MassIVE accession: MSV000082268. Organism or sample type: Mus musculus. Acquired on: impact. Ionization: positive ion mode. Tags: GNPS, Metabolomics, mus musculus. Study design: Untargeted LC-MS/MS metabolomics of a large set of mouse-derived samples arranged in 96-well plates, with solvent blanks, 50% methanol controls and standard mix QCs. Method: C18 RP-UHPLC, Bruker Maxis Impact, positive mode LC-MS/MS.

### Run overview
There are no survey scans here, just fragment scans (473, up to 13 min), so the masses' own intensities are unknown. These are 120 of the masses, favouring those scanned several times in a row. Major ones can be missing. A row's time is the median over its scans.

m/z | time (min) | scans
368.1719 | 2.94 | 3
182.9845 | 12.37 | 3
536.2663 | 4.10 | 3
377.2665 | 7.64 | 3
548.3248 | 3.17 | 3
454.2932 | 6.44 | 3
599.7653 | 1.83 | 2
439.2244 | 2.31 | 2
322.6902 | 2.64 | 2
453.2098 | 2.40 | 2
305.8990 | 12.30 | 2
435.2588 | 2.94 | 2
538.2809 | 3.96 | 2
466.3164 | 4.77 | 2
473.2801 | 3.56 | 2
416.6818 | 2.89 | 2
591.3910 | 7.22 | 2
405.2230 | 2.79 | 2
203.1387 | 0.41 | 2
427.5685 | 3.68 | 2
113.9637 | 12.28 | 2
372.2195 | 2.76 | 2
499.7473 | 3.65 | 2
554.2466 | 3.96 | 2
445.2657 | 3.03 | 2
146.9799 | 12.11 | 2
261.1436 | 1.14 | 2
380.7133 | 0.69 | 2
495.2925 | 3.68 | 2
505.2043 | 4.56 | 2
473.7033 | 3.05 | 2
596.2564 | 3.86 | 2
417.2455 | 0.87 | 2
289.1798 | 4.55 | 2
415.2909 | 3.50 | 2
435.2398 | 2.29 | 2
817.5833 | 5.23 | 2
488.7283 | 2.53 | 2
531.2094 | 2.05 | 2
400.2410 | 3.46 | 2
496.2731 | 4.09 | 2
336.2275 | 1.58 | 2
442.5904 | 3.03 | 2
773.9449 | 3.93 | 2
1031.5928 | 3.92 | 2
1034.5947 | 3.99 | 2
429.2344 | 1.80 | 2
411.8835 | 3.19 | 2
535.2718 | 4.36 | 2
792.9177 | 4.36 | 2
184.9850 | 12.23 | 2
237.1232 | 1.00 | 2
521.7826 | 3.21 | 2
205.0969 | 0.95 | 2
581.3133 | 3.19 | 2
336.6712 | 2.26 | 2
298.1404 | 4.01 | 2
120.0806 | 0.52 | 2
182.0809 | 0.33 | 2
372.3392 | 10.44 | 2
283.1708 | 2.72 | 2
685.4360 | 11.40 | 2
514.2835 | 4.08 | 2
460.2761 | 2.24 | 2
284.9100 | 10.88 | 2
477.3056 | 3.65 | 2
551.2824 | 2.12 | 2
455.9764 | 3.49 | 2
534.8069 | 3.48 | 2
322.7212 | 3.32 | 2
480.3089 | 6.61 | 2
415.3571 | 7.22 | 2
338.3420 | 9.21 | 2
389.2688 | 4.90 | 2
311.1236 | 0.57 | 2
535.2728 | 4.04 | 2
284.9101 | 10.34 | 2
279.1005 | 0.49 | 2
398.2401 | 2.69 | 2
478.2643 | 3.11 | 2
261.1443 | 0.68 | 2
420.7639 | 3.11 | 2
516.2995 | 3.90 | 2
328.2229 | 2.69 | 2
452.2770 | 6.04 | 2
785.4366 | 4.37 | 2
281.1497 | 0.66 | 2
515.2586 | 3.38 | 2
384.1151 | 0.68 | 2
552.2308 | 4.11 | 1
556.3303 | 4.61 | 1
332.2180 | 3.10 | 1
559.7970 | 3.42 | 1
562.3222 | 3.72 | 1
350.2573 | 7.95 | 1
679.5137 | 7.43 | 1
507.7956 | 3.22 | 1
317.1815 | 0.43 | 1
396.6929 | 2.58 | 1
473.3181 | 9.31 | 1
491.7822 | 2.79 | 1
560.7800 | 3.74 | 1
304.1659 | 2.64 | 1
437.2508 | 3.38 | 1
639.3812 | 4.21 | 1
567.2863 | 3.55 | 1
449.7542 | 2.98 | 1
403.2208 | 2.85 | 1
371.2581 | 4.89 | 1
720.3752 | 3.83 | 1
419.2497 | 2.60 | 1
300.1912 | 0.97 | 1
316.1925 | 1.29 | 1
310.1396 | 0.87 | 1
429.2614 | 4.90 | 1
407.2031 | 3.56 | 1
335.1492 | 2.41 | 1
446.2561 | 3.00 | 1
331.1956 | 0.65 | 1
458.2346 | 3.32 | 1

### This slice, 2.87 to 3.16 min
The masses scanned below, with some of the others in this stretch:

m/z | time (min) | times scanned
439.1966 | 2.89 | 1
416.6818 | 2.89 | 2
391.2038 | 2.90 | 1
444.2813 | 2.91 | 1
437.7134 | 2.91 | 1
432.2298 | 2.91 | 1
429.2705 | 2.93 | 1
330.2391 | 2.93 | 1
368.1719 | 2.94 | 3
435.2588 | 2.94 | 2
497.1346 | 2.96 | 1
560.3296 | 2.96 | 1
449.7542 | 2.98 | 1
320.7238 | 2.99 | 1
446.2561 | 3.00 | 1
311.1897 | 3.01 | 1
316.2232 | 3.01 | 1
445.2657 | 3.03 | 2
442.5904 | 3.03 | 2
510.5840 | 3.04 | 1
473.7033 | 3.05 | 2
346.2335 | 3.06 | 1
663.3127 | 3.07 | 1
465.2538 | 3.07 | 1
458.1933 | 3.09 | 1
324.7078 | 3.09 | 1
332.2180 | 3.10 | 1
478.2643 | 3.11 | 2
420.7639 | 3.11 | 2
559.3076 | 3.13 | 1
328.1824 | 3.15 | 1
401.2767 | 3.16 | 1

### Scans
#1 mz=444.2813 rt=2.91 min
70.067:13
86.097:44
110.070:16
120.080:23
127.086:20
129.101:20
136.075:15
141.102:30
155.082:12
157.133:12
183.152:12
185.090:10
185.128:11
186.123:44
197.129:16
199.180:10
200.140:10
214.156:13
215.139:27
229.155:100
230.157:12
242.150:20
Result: C20H38N5O6+; most likely C20H37N5O6 as [M+H]+. No structure assigned. A better scan would help confirm this.
Peak formulas, by exact mass:
  242.150 C11H20N3O3+
  229.155 C11H21N2O3+
  215.139 C10H19N2O3+
  200.140 C9H18N3O2+
  199.180 C11H23N2O+
  186.123 C8H16N3O2+
  185.128 C9H17N2O2+
  185.090 C6H11N5O2+•
  157.133 C8H17N2O+
  155.082 C7H11N2O2+
  141.102 C7H13N2O+
  136.075 C8H10NO+
  127.086 C6H11N2O+
  110.070 C5H8N3+
  86.097 C5H12N+

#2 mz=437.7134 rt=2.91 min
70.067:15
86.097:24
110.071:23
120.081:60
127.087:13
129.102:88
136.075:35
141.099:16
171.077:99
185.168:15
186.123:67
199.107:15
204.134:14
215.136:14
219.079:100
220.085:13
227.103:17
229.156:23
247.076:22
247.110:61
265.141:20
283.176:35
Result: Fragments with one fitting formula: 127.087 C6H11N2O+, 86.097 C5H12N+. Commonly read as 86.097 (leucine or isoleucine immonium), though other structures fit. Formula: undetermined. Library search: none.

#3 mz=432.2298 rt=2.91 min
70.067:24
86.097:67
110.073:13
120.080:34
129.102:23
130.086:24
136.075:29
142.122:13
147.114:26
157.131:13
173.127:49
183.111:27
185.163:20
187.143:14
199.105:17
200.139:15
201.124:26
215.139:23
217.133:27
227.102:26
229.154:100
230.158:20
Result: Fragments with one fitting formula: 142.122 C8H16NO+, 130.086 C6H12NO2+. Formula: undetermined. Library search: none.

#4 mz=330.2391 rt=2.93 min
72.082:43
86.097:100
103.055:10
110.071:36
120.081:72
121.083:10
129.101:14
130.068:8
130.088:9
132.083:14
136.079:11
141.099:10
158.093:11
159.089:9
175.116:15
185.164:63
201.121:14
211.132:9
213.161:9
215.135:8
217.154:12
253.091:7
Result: C16H32N3O4+; most likely C16H31N3O4 as [M+H]+. No structure assigned.
Peak formulas, by exact mass:
  217.154 C10H21N2O3+ (C6H11NO lost)
  185.164 C10H21N2O+ (C6H11NO3 lost)
  158.093 C6H12N3O2+ (C10H20O2 lost)
  110.071 C5H8N3+
  103.055 C8H7+
  86.097 C5H12N+
Structure candidates for C16H31N3O4 [M+H]+, most likely first:
  Leu-Val-Val, CC(C)CC(N)C(=O)NC(C(=O)NC(C(=O)O)C(C)C)C(C)C, p=23%
  Ile-Val-Val, CCC(C)C(N)C(=O)NC(C(=O)NC(C(=O)O)C(C)C)C(C)C, p=13%
  Val-Ile-Val, CCC(C)C(NC(=O)C(N)C(C)C)C(=O)NC(C(=O)O)C(C)C, p=10%
  Val-Leu-Val, CC(C)CC(NC(=O)C(N)C(C)C)C(=O)NC(C(=O)O)C(C)C, p=4%
  something else, p=50%

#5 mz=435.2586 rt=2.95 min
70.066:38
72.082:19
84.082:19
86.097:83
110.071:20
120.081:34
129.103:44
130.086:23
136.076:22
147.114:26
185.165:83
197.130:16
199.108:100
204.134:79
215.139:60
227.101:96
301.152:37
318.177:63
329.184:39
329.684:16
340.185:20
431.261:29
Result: Fragments with one fitting formula: 130.086 C6H12NO2+. Formula: undetermined. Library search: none.

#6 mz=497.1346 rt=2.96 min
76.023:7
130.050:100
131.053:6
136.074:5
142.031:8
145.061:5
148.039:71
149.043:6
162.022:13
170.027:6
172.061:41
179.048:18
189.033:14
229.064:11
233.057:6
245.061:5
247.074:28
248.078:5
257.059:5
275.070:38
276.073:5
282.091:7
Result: C20H25N4O9S+; most likely C20H24N4O9S as [M+H]+. No structure assigned. Likely class: Carboxylic acids and derivatives.
Peak formulas, by exact mass:
  245.061 C5H13N2O9+
  172.061 C7H10NO4+
  170.027 C7H8NO2S+
  162.022 C5H8NO3S+
  148.039 C8H6NO2+
  145.061 C5H9N2O3+
  130.050 C5H8NO3+
Structure candidates for C20H24N4O9S [M+H]+, most likely first:
  CC(=O)NC(CCC(=O)NC(CSC(=O)c1ccccc1NC=O)C(=O)NCC(=O)O)C(=O)O (in silico), p=10%
  something else, p=90%

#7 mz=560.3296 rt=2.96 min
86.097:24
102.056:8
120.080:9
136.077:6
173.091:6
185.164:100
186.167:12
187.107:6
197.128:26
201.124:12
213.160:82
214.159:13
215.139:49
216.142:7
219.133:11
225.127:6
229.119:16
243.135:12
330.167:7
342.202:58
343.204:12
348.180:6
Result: Tentatively CCC(C)C(NC(=O)C(NC(=O)C(CC(C)C)NC(=O)C(N)CCC(=O)O)C(C)C)C(=O)NC(CO)C(=O)O or a related isomer (C25H45N5O9, [M+H]+).
Peak formulas, by exact mass:
  342.202 C16H28N3O5+
  243.135 C14H17N3O+•
  225.127 C16H17O+
  219.133 C9H19N2O4+
  215.139 C10H19N2O3+
  214.159 C15H20N+
  213.160 C11H21N2O2+
  201.124 C9H17N2O3+
  197.128 C10H17N2O2+
  187.107 C8H15N2O3+
  185.164 C10H21N2O+
  173.091 C7H13N2O3+
  86.097 C5H12N+

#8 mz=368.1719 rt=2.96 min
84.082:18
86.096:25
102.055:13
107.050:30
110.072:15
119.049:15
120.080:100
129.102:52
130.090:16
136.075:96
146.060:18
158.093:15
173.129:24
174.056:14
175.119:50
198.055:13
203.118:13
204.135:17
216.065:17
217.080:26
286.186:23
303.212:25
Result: Fragments with one fitting formula: 136.075 C8H10NO+, 107.050 C7H7O+, 102.055 C4H8NO2+, 86.096 C5H12N+. Commonly read as 136.075 (tyrosine immonium), 86.096 (leucine or isoleucine immonium), though other structures fit. Formula: undetermined. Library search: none.

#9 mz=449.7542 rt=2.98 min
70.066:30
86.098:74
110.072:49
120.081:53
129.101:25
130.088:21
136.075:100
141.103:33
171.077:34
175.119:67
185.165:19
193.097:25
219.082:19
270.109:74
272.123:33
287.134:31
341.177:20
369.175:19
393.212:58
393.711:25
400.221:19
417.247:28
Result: Fragments with one fitting formula: 141.103 C7H13N2O+, 136.075 C8H10NO+. Commonly read as 136.075 (tyrosine immonium), though other structures fit. Formula: undetermined. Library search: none.

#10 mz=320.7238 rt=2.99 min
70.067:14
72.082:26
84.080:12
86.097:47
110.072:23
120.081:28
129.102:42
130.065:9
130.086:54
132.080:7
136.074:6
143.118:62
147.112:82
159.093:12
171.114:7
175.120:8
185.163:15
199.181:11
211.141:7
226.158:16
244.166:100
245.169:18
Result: Fragments with one fitting formula: 86.097 C5H12N+, 84.080 C5H10N+. Commonly read as 86.097 (leucine or isoleucine immonium), though other structures fit. Formula: undetermined. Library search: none.

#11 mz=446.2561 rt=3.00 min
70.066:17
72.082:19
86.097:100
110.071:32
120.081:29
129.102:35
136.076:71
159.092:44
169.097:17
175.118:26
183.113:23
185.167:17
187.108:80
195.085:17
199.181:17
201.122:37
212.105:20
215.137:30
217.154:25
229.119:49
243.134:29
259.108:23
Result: Fragments with one fitting formula: 159.092 C10H11N2+, 136.076 C8H10NO+, 110.071 C5H8N3+. Commonly read as 159.092 (tryptophan immonium), 136.076 (tyrosine immonium), 110.071 (histidine immonium), though other structures fit. Formula: undetermined. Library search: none.

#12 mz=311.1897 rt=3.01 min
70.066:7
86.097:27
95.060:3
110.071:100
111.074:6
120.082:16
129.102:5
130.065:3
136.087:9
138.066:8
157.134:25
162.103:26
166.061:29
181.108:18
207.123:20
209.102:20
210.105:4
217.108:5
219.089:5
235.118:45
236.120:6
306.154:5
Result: Fragments with one fitting formula: 157.134 C8H17N2O+, 136.087 C7H10N3+. Formula: undetermined. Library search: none.

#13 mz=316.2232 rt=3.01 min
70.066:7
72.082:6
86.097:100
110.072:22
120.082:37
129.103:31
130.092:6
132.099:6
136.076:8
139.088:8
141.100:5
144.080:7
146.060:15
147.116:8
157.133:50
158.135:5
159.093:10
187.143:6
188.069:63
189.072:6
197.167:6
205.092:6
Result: Best ion formula, uncertain: C15H30N3O4+. A better scan would help confirm this.

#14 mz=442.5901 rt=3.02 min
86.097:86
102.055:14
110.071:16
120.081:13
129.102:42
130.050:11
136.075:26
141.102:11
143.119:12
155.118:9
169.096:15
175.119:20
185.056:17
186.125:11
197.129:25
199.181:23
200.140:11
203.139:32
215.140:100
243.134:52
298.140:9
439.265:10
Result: Fragments with one fitting formula: 155.118 C8H15N2O+, 141.102 C7H13N2O+, 136.075 C8H10NO+, 130.050 C5H8NO3+, 102.055 C4H8NO2+, 86.097 C5H12N+. Commonly read as 136.075 (tyrosine immonium), 86.097 (leucine or isoleucine immonium), though other structures fit. Formula: undetermined. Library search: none.

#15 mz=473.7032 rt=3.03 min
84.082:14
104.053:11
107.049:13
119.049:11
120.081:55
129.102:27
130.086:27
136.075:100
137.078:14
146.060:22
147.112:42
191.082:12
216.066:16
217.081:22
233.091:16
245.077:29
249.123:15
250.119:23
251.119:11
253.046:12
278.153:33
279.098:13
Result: Fragments with one fitting formula: 147.112 C6H15N2O2+, 136.075 C8H10NO+, 107.049 C7H7O+. Commonly read as 136.075 (tyrosine immonium), though other structures fit. Formula: undetermined. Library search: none.

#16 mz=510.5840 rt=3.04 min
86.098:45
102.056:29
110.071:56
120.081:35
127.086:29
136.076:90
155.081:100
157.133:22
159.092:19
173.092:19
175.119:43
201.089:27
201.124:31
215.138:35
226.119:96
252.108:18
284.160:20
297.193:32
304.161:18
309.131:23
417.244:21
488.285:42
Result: Fragments with one fitting formula: 173.092 C7H13N2O3+, 159.092 C10H11N2+, 157.133 C8H17N2O+, 155.081 C7H11N2O2+, 136.076 C8H10NO+, 127.086 C6H11N2O+. Commonly read as 159.092 (tryptophan immonium), 136.076 (tyrosine immonium), though other structures fit. Formula: undetermined. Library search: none.

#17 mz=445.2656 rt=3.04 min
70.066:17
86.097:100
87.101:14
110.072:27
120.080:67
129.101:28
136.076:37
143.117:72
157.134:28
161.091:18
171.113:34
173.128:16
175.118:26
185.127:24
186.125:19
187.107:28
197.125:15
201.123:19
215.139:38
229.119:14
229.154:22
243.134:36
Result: C20H37N4O7+; most likely C20H36N4O7 as [M+H]+. No structure assigned.
Peak formulas, by exact mass:
  243.134 C11H19N2O4+
  229.154 C11H21N2O3+
  215.139 C10H19N2O3+
  201.123 C9H17N2O3+
  187.107 C8H15N2O3+
  175.118 C6H15N4O2+
  173.128 C8H17N2O2+
  171.113 C8H15N2O2+
  161.091 C6H13N2O3+
  143.117 C7H15N2O+
  136.076 C8H10NO+
  110.072 C5H8N3+

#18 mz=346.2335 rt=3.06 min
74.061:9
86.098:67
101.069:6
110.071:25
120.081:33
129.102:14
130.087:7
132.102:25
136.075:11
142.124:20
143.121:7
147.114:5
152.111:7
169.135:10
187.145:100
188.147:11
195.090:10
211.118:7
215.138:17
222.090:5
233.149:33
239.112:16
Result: Ion formula C16H32N3O5+; adduct and structure open. This ion alone may not settle the call.

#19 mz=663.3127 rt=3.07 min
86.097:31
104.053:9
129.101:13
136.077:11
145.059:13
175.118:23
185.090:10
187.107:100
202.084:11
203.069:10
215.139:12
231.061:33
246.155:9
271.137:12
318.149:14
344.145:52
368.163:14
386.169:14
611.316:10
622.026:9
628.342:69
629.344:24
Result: Formula: undetermined. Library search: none.

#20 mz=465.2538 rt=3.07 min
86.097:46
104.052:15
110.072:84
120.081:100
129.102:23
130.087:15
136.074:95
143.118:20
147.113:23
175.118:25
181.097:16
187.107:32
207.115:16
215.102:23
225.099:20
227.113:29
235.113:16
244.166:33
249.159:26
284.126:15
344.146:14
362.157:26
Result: Fragments with one fitting formula: 147.113 C6H15N2O2+, 143.118 C7H15N2O+. Formula: undetermined. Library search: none.

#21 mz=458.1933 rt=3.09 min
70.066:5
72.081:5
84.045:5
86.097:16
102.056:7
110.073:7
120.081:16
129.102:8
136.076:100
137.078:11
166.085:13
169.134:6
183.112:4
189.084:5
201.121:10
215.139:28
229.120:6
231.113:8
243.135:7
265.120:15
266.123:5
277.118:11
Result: Tentatively Tyr-Glu-Phe, NC(Cc1ccc(O)cc1)C(=O)NC(CCC(=O)O)C(=O)NC(Cc1ccccc1)C(=O)O or a related isomer (C23H27N3O7, [M+H]+).
Peak formulas, by exact mass:
  277.118 C14H17N2O4+ (C9H11NO3 lost)
  265.120 C16H15N3O+•
  231.113 C13H15N2O2+
  215.139 C10H19N2O3+
  183.112 C9H15N2O2+
  169.134 C9H17N2O+
  166.085 C9H12NO2+
  136.076 C8H10NO+
  72.081 C4H10N+
  70.066 C4H8N+

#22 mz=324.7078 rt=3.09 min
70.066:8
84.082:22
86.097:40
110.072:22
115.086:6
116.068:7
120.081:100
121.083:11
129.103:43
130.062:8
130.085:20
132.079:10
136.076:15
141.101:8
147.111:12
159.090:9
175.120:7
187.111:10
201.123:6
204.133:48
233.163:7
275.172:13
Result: Fragments with one fitting formula: 115.086 C5H11N2O+, 70.066 C4H8N+. Formula: undetermined. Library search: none.

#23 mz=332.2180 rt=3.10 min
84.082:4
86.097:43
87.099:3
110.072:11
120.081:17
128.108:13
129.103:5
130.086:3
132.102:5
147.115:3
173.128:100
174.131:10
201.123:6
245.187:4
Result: C15H30N3O5+; most likely C15H29N3O5 as [M+H]+. No structure assigned. Likely class: Carboxylic acids and derivatives.
Peak formulas, by exact mass:
  201.123 C9H17N2O3+ (C6H13NO2 lost)
  173.128 C8H17N2O2+ (C7H13NO3 lost)
  132.102 C6H14NO2+
  128.108 C7H14NO+
  110.072 C5H8N3+
  86.097 C5H12N+
Structure candidates for C15H29N3O5 [M+H]+, most likely first:
  Ser-Ile-Ile, CCC(C)C(NC(=O)C(NC(=O)C(N)CO)C(C)CC)C(=O)O, p=16%
  Ser-Ile-Leu, CCC(C)C(NC(=O)C(N)CO)C(=O)NC(CC(C)C)C(=O)O, p=10%
  Ser-Leu-Leu, CC(C)CC(NC(=O)C(CC(C)C)NC(=O)C(N)CO)C(=O)O, p=4%
  Ser-Leu-Ile, CCC(C)C(NC(=O)C(CC(C)C)NC(=O)C(N)CO)C(=O)O, p=4%
  something else, p=66%

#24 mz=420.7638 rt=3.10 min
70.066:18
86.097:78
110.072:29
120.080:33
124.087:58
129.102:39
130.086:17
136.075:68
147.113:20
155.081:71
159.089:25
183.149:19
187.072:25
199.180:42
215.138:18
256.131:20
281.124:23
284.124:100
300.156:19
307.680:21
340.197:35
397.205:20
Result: Fragments with one fitting formula: 155.081 C7H11N2O2+, 147.113 C6H15N2O2+, 130.086 C6H12NO2+. Formula: undetermined. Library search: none.

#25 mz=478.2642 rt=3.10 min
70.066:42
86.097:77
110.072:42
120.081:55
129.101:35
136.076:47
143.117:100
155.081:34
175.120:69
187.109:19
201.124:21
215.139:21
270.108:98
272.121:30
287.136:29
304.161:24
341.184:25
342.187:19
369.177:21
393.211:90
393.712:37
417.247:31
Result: C21H37N5NaO6+; most likely C21H37N5O6 as [M+Na]+. No structure assigned. This ion alone may not settle the call.
Peak formulas, by exact mass:
  417.247 C20H34N4NaO4+ (CH3NO2 lost)
  287.136 C14H20N2NaO3+ (C7H17N3O3 lost)
  272.121 C9H19N3NaO5+
  201.124 C12H18NaO+
  187.109 C11H16NaO+
  155.081 C7H11N2O2+
  143.117 C7H15N2O+
  136.076 C8H10NO+
  110.072 C5H8N3+

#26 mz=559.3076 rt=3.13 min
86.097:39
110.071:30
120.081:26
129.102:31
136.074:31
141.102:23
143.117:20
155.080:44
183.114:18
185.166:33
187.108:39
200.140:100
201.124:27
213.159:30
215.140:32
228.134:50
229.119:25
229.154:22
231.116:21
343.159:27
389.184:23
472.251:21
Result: C24H43N6O9+; most likely C24H42N6O9 as [M+H]+. No structure assigned. Likely class: Polypeptides. A better scan would help confirm this.
Peak formulas, by exact mass:
  472.251 C21H36N4O8+•
  389.184 C21H27NO6+•
  343.159 C14H23N4O6+
  231.116 C18H15+
  229.154 C11H21N2O3+
  228.134 C10H18N3O3+
  213.159 C11H21N2O2+
  201.124 C9H17N2O3+
  187.108 C8H15N2O3+
  155.080 C5H9N5O+•
  143.117 C7H15N2O+
  141.102 C7H13N2O+
  136.074 C6H8N4+•
  110.071 C5H8N3+
Structure candidates for C24H42N6O9 [M+H]+, most likely first:
  CC(C)CC(NC(=O)C(N)CC(N)=O)C(=O)NC(CC(=O)O)C(=O)NC(C(=O)NC(C(=O)O)C(C)C)C(C)C (in silico), p=15%
  something else, p=85%

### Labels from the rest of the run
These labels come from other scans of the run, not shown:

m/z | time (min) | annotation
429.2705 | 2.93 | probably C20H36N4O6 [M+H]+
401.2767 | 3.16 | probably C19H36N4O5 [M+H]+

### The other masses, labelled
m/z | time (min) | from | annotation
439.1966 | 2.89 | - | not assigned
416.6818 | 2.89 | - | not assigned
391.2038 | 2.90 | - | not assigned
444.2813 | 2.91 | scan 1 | probably C20H37N5O6 [M+H]+
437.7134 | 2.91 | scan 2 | not assigned
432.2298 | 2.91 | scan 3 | not assigned
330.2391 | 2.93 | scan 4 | probably C16H31N3O4 [M+H]+
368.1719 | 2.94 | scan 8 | not assigned
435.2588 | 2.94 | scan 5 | not assigned
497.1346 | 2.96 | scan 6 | probably C20H24N4O9S [M+H]+
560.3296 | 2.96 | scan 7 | tentatively CCC(C)C(NC(=O)C(NC(=O)C(CC(C)C)NC(=O)C(N)CCC(=O)O)C(C)C)C(=O)NC(CO)C(=O)O or an isomer, C25H45N5O9 [M+H]+
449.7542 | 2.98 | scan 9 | not assigned
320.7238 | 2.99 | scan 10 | not assigned
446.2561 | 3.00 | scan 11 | not assigned
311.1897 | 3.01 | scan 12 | not assigned
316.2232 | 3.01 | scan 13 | tentatively C15H30N3O4+
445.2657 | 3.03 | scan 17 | probably C20H36N4O7 [M+H]+
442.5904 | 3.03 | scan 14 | not assigned
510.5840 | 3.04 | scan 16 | not assigned
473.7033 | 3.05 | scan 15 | not assigned
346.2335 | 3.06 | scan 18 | probably C16H32N3O5+
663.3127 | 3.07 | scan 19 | not assigned
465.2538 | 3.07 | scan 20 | not assigned
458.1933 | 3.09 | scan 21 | tentatively Tyr-Glu-Phe or an isomer, C23H27N3O7 [M+H]+
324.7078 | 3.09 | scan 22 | not assigned
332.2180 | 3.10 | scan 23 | probably C15H29N3O5 [M+H]+
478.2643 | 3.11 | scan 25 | probably C21H37N5O6 [M+Na]+
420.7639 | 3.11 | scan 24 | not assigned
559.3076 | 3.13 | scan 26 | probably C24H42N6O9 [M+H]+
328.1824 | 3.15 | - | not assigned